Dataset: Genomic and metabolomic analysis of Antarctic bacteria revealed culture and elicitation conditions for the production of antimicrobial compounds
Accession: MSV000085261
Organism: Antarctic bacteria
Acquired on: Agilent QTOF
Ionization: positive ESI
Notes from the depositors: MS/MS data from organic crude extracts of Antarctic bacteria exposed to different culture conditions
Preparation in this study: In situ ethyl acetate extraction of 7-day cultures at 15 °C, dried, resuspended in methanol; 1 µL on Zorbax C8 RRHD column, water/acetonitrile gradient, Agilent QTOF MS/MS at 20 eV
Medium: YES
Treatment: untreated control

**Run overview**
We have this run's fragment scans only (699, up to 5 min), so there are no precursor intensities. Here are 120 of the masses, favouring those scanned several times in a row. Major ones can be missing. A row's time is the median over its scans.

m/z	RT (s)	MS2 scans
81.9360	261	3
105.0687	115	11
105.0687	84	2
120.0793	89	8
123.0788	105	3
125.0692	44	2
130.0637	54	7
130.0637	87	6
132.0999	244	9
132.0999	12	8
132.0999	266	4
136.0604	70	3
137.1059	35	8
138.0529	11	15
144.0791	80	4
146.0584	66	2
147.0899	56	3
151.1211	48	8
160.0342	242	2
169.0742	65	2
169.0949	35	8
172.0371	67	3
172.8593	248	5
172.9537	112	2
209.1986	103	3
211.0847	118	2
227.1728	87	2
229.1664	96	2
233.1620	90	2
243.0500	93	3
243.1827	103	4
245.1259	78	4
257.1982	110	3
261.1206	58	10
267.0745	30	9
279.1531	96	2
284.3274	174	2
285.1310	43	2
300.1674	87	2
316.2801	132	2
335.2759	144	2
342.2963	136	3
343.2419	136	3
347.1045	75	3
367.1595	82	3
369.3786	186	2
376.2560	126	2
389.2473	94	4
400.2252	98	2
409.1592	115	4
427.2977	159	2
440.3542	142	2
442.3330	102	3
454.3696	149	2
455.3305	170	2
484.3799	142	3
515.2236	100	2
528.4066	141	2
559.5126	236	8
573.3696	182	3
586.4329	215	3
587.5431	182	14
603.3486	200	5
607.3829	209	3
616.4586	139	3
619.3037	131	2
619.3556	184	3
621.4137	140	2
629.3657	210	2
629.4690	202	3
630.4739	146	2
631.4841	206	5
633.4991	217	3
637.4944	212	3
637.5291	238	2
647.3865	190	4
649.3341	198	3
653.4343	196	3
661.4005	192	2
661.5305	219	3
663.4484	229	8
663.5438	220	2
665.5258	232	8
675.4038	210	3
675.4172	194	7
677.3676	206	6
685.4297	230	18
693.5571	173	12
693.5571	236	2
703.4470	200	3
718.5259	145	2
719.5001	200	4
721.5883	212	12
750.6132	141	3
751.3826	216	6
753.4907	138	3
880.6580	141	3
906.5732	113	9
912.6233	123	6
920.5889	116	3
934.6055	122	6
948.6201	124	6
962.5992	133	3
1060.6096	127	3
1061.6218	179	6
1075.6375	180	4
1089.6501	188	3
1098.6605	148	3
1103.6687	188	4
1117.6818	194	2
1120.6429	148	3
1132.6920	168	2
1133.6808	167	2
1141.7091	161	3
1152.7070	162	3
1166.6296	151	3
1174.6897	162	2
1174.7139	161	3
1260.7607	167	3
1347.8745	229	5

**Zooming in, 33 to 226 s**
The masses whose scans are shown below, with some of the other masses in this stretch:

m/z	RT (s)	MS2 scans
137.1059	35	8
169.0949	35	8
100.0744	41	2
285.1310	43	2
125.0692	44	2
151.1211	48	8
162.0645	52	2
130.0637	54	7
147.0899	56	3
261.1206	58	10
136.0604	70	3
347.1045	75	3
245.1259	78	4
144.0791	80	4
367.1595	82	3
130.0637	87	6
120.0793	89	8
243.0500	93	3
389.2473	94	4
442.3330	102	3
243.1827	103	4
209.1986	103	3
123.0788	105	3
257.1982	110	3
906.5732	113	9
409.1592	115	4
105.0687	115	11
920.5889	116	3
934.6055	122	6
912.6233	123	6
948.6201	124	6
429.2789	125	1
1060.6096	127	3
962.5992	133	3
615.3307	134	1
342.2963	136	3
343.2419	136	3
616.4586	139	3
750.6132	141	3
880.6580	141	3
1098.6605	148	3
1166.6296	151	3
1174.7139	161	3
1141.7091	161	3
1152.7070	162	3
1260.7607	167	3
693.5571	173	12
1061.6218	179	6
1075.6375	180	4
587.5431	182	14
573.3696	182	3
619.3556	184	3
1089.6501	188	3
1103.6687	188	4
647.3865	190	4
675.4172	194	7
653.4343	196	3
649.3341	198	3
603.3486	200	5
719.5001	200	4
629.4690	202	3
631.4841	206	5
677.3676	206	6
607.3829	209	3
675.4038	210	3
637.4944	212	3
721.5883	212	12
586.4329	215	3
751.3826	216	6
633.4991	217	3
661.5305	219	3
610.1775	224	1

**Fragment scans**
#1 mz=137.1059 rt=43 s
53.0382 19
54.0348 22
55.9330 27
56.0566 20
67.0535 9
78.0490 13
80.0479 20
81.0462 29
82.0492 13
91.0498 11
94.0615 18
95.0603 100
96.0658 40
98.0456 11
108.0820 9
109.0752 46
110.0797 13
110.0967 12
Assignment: Likely formula C8H12N2 ([M+H]+, ion C8H13N2+).
Peak assignments:
  m/z 110.0967 C7H12N+ (HCN lost)
  m/z 109.0752 C6H9N2+ (C2H4 lost)
  m/z 108.0820 C7H10N+ (CH3N lost)
  m/z 95.0603 C5H7N2+ (C3H6 lost)
  m/z 80.0479 C5H6N+ (C3H7N lost)
  m/z 67.0535 C5H7+ (C3H6N2 lost)
  m/z 54.0348 C3H4N+ (C5H9N lost)
  m/z 53.0382 C4H5+ (C4H8N2 lost)

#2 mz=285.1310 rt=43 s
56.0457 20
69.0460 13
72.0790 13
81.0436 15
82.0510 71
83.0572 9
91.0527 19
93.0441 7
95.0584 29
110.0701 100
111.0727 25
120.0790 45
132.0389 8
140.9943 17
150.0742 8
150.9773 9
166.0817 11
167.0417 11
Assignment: Tentatively CYCLO(-HIS-PHE), O=C1NC(Cc2cnc[nH]2)C(=O)NC1Cc1ccccc1 or a related isomer (C15H16N4O2, [M+H]+). This scan alone may not settle the call.
Peak assignments:
  m/z 120.0790 C8H10N+
  m/z 110.0701 C5H8N3+
  m/z 95.0584 C5H7N2+
  m/z 93.0441 C5H5N2+
  m/z 91.0527 C7H7+
  m/z 81.0436 C4H5N2+
  m/z 72.0790 C4H10N+
  m/z 69.0460 C3H5N2+

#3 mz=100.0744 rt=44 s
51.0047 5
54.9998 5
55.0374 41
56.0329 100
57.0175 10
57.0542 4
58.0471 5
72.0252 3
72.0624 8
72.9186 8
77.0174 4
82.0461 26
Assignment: The ion is C5H10NO+. This scan alone may not settle the call. Some main peaks are unassigned, so the spectrum may be mixed.

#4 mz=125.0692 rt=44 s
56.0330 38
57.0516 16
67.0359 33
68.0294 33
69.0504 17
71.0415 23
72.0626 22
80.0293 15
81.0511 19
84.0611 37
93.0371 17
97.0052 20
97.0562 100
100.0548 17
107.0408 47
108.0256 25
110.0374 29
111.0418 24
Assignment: Tentative composition C6H9N2O+. This scan alone may not settle the call.

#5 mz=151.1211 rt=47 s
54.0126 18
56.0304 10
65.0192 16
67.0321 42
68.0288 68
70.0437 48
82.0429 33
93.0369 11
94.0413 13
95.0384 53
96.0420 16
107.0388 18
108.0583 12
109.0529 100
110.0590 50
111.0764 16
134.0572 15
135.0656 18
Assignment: Tentative composition C9H15N2+. This scan alone may not settle the call. Some main peaks are unassigned, so the spectrum may be mixed.

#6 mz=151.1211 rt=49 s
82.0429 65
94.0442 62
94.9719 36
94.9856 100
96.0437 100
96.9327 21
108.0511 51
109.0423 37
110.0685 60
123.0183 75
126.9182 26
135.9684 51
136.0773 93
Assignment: Tentative composition C9H15N2+. This scan alone may not settle the call.

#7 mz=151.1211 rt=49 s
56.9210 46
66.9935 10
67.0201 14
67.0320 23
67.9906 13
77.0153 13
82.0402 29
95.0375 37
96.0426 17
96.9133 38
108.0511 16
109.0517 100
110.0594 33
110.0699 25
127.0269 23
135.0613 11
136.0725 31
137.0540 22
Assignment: Tentative composition C9H15N2+. This scan alone may not settle the call.

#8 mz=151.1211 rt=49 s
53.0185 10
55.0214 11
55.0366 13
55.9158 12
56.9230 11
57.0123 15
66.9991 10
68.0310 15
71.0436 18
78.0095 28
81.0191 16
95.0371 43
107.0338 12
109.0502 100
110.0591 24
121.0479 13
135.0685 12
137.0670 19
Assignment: Tentative composition C9H15N2+. This scan alone may not settle the call. Some main peaks are unassigned, so the spectrum may be mixed.

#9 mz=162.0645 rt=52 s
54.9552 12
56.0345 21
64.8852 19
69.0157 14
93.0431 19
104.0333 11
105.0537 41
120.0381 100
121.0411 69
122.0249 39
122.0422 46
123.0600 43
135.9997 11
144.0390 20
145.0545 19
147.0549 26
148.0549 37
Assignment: Tentative composition C8H8N3O+. This scan alone may not settle the call.

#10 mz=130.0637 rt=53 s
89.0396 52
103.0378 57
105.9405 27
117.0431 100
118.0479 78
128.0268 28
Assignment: The ion is C9H8N+. This scan alone may not settle the call.

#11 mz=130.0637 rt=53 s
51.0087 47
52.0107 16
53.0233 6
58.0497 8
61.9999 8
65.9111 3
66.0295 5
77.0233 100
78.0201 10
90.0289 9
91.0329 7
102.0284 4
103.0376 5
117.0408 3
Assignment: The ion is C9H8N+. This scan alone may not settle the call. Some main peaks are unassigned, so the spectrum may be mixed.

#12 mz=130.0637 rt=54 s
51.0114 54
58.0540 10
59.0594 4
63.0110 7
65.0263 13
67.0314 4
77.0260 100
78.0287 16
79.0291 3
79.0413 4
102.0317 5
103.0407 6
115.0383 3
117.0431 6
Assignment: Tentative composition C9H8N+.
Ranked candidates for C9H7N [M+H]+:
  22% Quinoline, c1ccc2ncccc2c1
  78% something else

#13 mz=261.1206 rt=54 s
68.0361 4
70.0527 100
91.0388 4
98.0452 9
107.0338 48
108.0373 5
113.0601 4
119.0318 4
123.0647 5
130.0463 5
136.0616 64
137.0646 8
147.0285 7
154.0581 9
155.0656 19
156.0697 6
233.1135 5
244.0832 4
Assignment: Tentatively cyclo(tyrosyl-prolyl), O=C1NC(Cc2ccc(O)cc2)C(=O)N2CCCC12 or a related isomer (C14H16N2O3, [M+H]+). This scan alone may not settle the call.
Peak assignments:
  m/z 91.0388 C3H7O3+
Ranked candidates for C14H16N2O3 [M+H]+:
  47% cyclo(tyrosyl-prolyl), O=C1NC(Cc2ccc(O)cc2)C(=O)N2CCCC12
  53% something else

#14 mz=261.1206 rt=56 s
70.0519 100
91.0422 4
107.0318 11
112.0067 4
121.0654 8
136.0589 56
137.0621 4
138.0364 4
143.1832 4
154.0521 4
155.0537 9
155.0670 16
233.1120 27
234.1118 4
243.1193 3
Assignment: The ion is C14H17N2O3+. This scan alone may not settle the call.

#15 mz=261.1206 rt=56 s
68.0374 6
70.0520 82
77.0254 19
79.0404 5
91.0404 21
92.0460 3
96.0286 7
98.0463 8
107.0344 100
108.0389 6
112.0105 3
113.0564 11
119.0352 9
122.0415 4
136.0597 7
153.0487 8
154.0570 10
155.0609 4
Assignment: Tentative composition C14H17N2O3+. This scan alone may not settle the call.

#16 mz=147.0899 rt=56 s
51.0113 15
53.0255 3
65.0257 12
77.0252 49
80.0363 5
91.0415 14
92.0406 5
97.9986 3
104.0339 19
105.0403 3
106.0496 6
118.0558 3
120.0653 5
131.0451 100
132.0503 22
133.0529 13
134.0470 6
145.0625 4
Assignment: Tentative composition C9H11N2+. Some main peaks are unassigned, so the spectrum may be mixed.

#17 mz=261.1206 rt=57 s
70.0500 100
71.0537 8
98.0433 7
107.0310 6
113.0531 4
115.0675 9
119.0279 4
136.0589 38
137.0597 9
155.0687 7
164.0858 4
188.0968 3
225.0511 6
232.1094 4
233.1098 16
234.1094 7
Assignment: The ion is C14H17N2O3+. This scan alone may not settle the call.

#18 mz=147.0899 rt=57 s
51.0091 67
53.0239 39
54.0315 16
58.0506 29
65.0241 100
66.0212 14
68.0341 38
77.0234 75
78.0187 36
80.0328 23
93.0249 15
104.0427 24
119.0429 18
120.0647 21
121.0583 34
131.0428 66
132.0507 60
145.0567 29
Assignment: Tentative composition C9H11N2+. This scan alone may not settle the call. Some main peaks are unassigned, so the spectrum may be mixed.

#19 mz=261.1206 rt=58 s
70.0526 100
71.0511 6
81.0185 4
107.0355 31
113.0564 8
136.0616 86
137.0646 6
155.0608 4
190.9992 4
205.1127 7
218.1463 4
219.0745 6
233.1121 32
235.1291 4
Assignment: Tentatively cyclo(tyrosyl-prolyl), O=C1NC(Cc2ccc(O)cc2)C(=O)N2CCCC12 or a related isomer (C14H16N2O3, [M+H]+). This scan alone may not settle the call.
Peak assignments:
  m/z 219.0745 C11H11N2O3+ (C3H6 lost)
  m/z 155.0608 C10H7N2+

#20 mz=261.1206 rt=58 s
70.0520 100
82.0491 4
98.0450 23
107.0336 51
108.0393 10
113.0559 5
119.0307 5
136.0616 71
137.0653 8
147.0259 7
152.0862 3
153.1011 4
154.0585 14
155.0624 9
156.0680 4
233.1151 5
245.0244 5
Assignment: Tentatively cyclo(tyrosyl-prolyl), O=C1NC(Cc2ccc(O)cc2)C(=O)N2CCCC12 or a related isomer (C14H16N2O3, [M+H]+). This scan alone may not settle the call.

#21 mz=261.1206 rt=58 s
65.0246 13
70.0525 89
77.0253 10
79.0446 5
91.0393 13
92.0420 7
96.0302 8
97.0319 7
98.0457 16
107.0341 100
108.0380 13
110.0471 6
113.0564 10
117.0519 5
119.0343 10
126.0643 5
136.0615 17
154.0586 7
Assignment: The ion is C14H17N2O3+. This scan alone may not settle the call.
Peak assignments:
  m/z 91.0393 C3H7O3+
  m/z 65.0246 CH5O3+

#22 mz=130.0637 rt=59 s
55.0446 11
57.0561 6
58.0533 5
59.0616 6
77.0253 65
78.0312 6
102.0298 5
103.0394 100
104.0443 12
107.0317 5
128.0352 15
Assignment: Tentative composition C9H8N+. This scan alone may not settle the call.

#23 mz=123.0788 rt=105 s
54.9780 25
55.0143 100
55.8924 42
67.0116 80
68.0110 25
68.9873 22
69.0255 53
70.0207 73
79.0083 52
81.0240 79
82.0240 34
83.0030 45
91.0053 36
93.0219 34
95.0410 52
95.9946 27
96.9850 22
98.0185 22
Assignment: Tentative composition C8H11O+. This scan alone may not settle the call.

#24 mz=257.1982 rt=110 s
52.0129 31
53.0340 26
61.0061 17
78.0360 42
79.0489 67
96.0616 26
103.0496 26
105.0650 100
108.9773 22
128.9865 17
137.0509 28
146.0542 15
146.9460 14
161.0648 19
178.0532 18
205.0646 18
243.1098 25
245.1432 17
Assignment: Unassigned.

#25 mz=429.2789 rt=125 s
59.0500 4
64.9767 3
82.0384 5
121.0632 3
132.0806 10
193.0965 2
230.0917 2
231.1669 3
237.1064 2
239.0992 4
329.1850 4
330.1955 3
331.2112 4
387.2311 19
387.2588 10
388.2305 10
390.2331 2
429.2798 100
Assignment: Precursor loses C3H6 to 387.2311. Small ions: 132.0806 C9H10N+, 82.0384 C3H4N3+, 59.0500 C3H7O+.

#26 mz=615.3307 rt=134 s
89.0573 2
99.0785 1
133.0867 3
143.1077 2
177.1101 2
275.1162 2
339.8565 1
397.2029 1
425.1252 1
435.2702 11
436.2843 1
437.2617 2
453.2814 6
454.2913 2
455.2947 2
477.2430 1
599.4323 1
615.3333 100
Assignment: Precursor loses C6H10O5 to 453.2814, C6H12O6 to 435.2702. Small ions: 143.1077 C8H15O2+.

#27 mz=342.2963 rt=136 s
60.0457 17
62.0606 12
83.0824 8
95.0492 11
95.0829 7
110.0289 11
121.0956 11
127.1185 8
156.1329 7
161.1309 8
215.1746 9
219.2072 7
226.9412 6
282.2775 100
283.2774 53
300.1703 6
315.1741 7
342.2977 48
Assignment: Tentative composition C20H40NO3+. This scan alone may not settle the call.
Peak assignments:
  m/z 342.2977 C20H40NO3+ (precursor)
  m/z 282.2775 C18H36NO+ (C2H4O2 lost)
  m/z 161.1309 C12H17+
  m/z 95.0492 C6H7O+
  m/z 62.0606 C2H8NO+
  m/z 60.0457 C2H6NO+
Ranked candidates:
  11% CCCCCCCCCCCCCCCC(=O)C(CO)NC(C)=O as [M+H]+ (in silico)
  3% [(2S,3S,4R)-2-amino-3,4-dihydroxyoctadecyl] acetate, CCCCCCCCCCCCCCC(O)C(O)C(N)COC(C)=O as [M+H-H2O]+
  86% something else

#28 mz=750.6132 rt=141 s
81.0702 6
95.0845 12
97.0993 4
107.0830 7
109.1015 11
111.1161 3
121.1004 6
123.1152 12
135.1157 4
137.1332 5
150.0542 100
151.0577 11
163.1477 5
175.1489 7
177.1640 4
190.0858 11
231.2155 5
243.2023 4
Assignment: Small ions: 109.1015 C8H13+, 81.0702 C6H9+.

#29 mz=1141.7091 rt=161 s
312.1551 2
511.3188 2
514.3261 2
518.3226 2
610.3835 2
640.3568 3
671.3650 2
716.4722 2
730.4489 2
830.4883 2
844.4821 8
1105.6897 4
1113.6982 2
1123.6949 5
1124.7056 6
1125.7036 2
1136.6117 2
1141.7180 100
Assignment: Tentative composition C60H93N12O10+.
Peak assignments:
  m/z 1141.7180 C60H93N12O10+ (precursor)
  m/z 1123.6949 C60H91N12O9+ (H2O lost)
  m/z 1105.6897 C60H89N12O8+ (2 H2O lost)
Ranked candidates for C60H92N12O10 [M+H]+:
  10% Gramicidin S, CC(C)CC1NC(=O)C(CCCN)NC(=O)C(C(C)C)NC(=O)C2CCCN2C(=O)C(Cc2ccccc2)NC(=O)C(CC(C)C)NC(=O)C(CCCN)NC(=O)C(C(C)C)NC(=O)C2CCCN2C(=O)C(Cc2ccccc2)NC1=O
  4% CCCCCCCC(O)CC(=O)NC(CCN)C(=O)CC1CCNC(=O)C(Cc2c[nH]c3ccccc23)NC(=O)C(CCN)NC(=O)C(CCN)NC(=O)C(CC(C)C)NC(=O)C(C2Cc3ccccc3C2)CC(=O)C(CCN)NC1=O
  86% something else

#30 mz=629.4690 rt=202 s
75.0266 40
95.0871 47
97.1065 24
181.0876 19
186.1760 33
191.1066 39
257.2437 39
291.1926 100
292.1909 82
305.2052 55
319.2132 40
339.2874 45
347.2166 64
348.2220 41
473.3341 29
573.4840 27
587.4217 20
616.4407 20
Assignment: Precursor loses C3H6 to 587.4217.

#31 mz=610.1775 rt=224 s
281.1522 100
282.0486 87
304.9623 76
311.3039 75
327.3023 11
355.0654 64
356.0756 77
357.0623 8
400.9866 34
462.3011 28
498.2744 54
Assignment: Likely siloxane background ion. This scan alone may not settle the call.

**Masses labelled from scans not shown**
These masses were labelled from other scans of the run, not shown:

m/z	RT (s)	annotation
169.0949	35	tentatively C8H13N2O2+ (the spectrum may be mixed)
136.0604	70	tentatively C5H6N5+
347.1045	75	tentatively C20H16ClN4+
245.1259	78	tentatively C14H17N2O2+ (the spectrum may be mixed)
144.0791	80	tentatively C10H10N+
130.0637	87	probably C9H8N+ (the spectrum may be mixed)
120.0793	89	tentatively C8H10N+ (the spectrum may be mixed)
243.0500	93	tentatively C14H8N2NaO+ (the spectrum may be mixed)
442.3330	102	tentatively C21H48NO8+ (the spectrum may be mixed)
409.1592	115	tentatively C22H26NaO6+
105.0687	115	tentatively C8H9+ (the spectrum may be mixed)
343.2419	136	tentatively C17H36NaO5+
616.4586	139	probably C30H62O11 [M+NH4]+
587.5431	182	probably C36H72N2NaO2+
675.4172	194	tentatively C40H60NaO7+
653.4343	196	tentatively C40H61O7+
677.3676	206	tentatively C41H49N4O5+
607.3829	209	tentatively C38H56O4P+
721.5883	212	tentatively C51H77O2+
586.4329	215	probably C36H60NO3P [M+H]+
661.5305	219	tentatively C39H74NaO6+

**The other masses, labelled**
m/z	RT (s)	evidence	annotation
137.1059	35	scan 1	probably C8H12N2 [M+H]+
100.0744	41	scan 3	probably C5H10NO+ (the spectrum may be mixed)
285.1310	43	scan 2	tentatively CYCLO(-HIS-PHE) or an isomer, C15H16N4O2 [M+H]+
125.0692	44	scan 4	tentatively C6H9N2O+
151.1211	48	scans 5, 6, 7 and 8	tentatively C9H15N2+ (the spectrum may be mixed)
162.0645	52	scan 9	tentatively C8H8N3O+
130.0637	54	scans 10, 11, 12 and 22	probably C9H8N+
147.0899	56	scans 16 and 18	tentatively C9H11N2+ (the spectrum may be mixed)
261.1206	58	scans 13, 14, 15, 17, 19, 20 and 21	tentatively cyclo(tyrosyl-prolyl) or an isomer, C14H16N2O3 [M+H]+
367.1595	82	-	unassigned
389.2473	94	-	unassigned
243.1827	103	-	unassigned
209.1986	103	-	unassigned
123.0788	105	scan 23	tentatively C8H11O+
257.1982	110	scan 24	unassigned
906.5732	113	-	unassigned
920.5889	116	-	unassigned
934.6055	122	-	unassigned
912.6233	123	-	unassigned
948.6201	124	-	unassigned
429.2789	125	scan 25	unassigned
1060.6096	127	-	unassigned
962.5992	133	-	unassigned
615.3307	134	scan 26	unassigned
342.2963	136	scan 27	tentatively C20H40NO3+
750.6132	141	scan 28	unassigned
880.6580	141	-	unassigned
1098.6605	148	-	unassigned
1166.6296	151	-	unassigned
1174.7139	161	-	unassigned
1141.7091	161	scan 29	tentatively C60H93N12O10+
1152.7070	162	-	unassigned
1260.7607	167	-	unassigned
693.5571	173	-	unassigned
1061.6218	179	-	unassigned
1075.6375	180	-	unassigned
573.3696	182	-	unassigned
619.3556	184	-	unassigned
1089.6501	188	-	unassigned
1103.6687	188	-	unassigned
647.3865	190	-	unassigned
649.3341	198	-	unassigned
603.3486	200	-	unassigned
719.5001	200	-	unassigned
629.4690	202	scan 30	unassigned
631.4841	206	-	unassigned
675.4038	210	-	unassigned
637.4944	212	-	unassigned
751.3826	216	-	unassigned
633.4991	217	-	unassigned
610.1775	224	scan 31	probably a siloxane background ion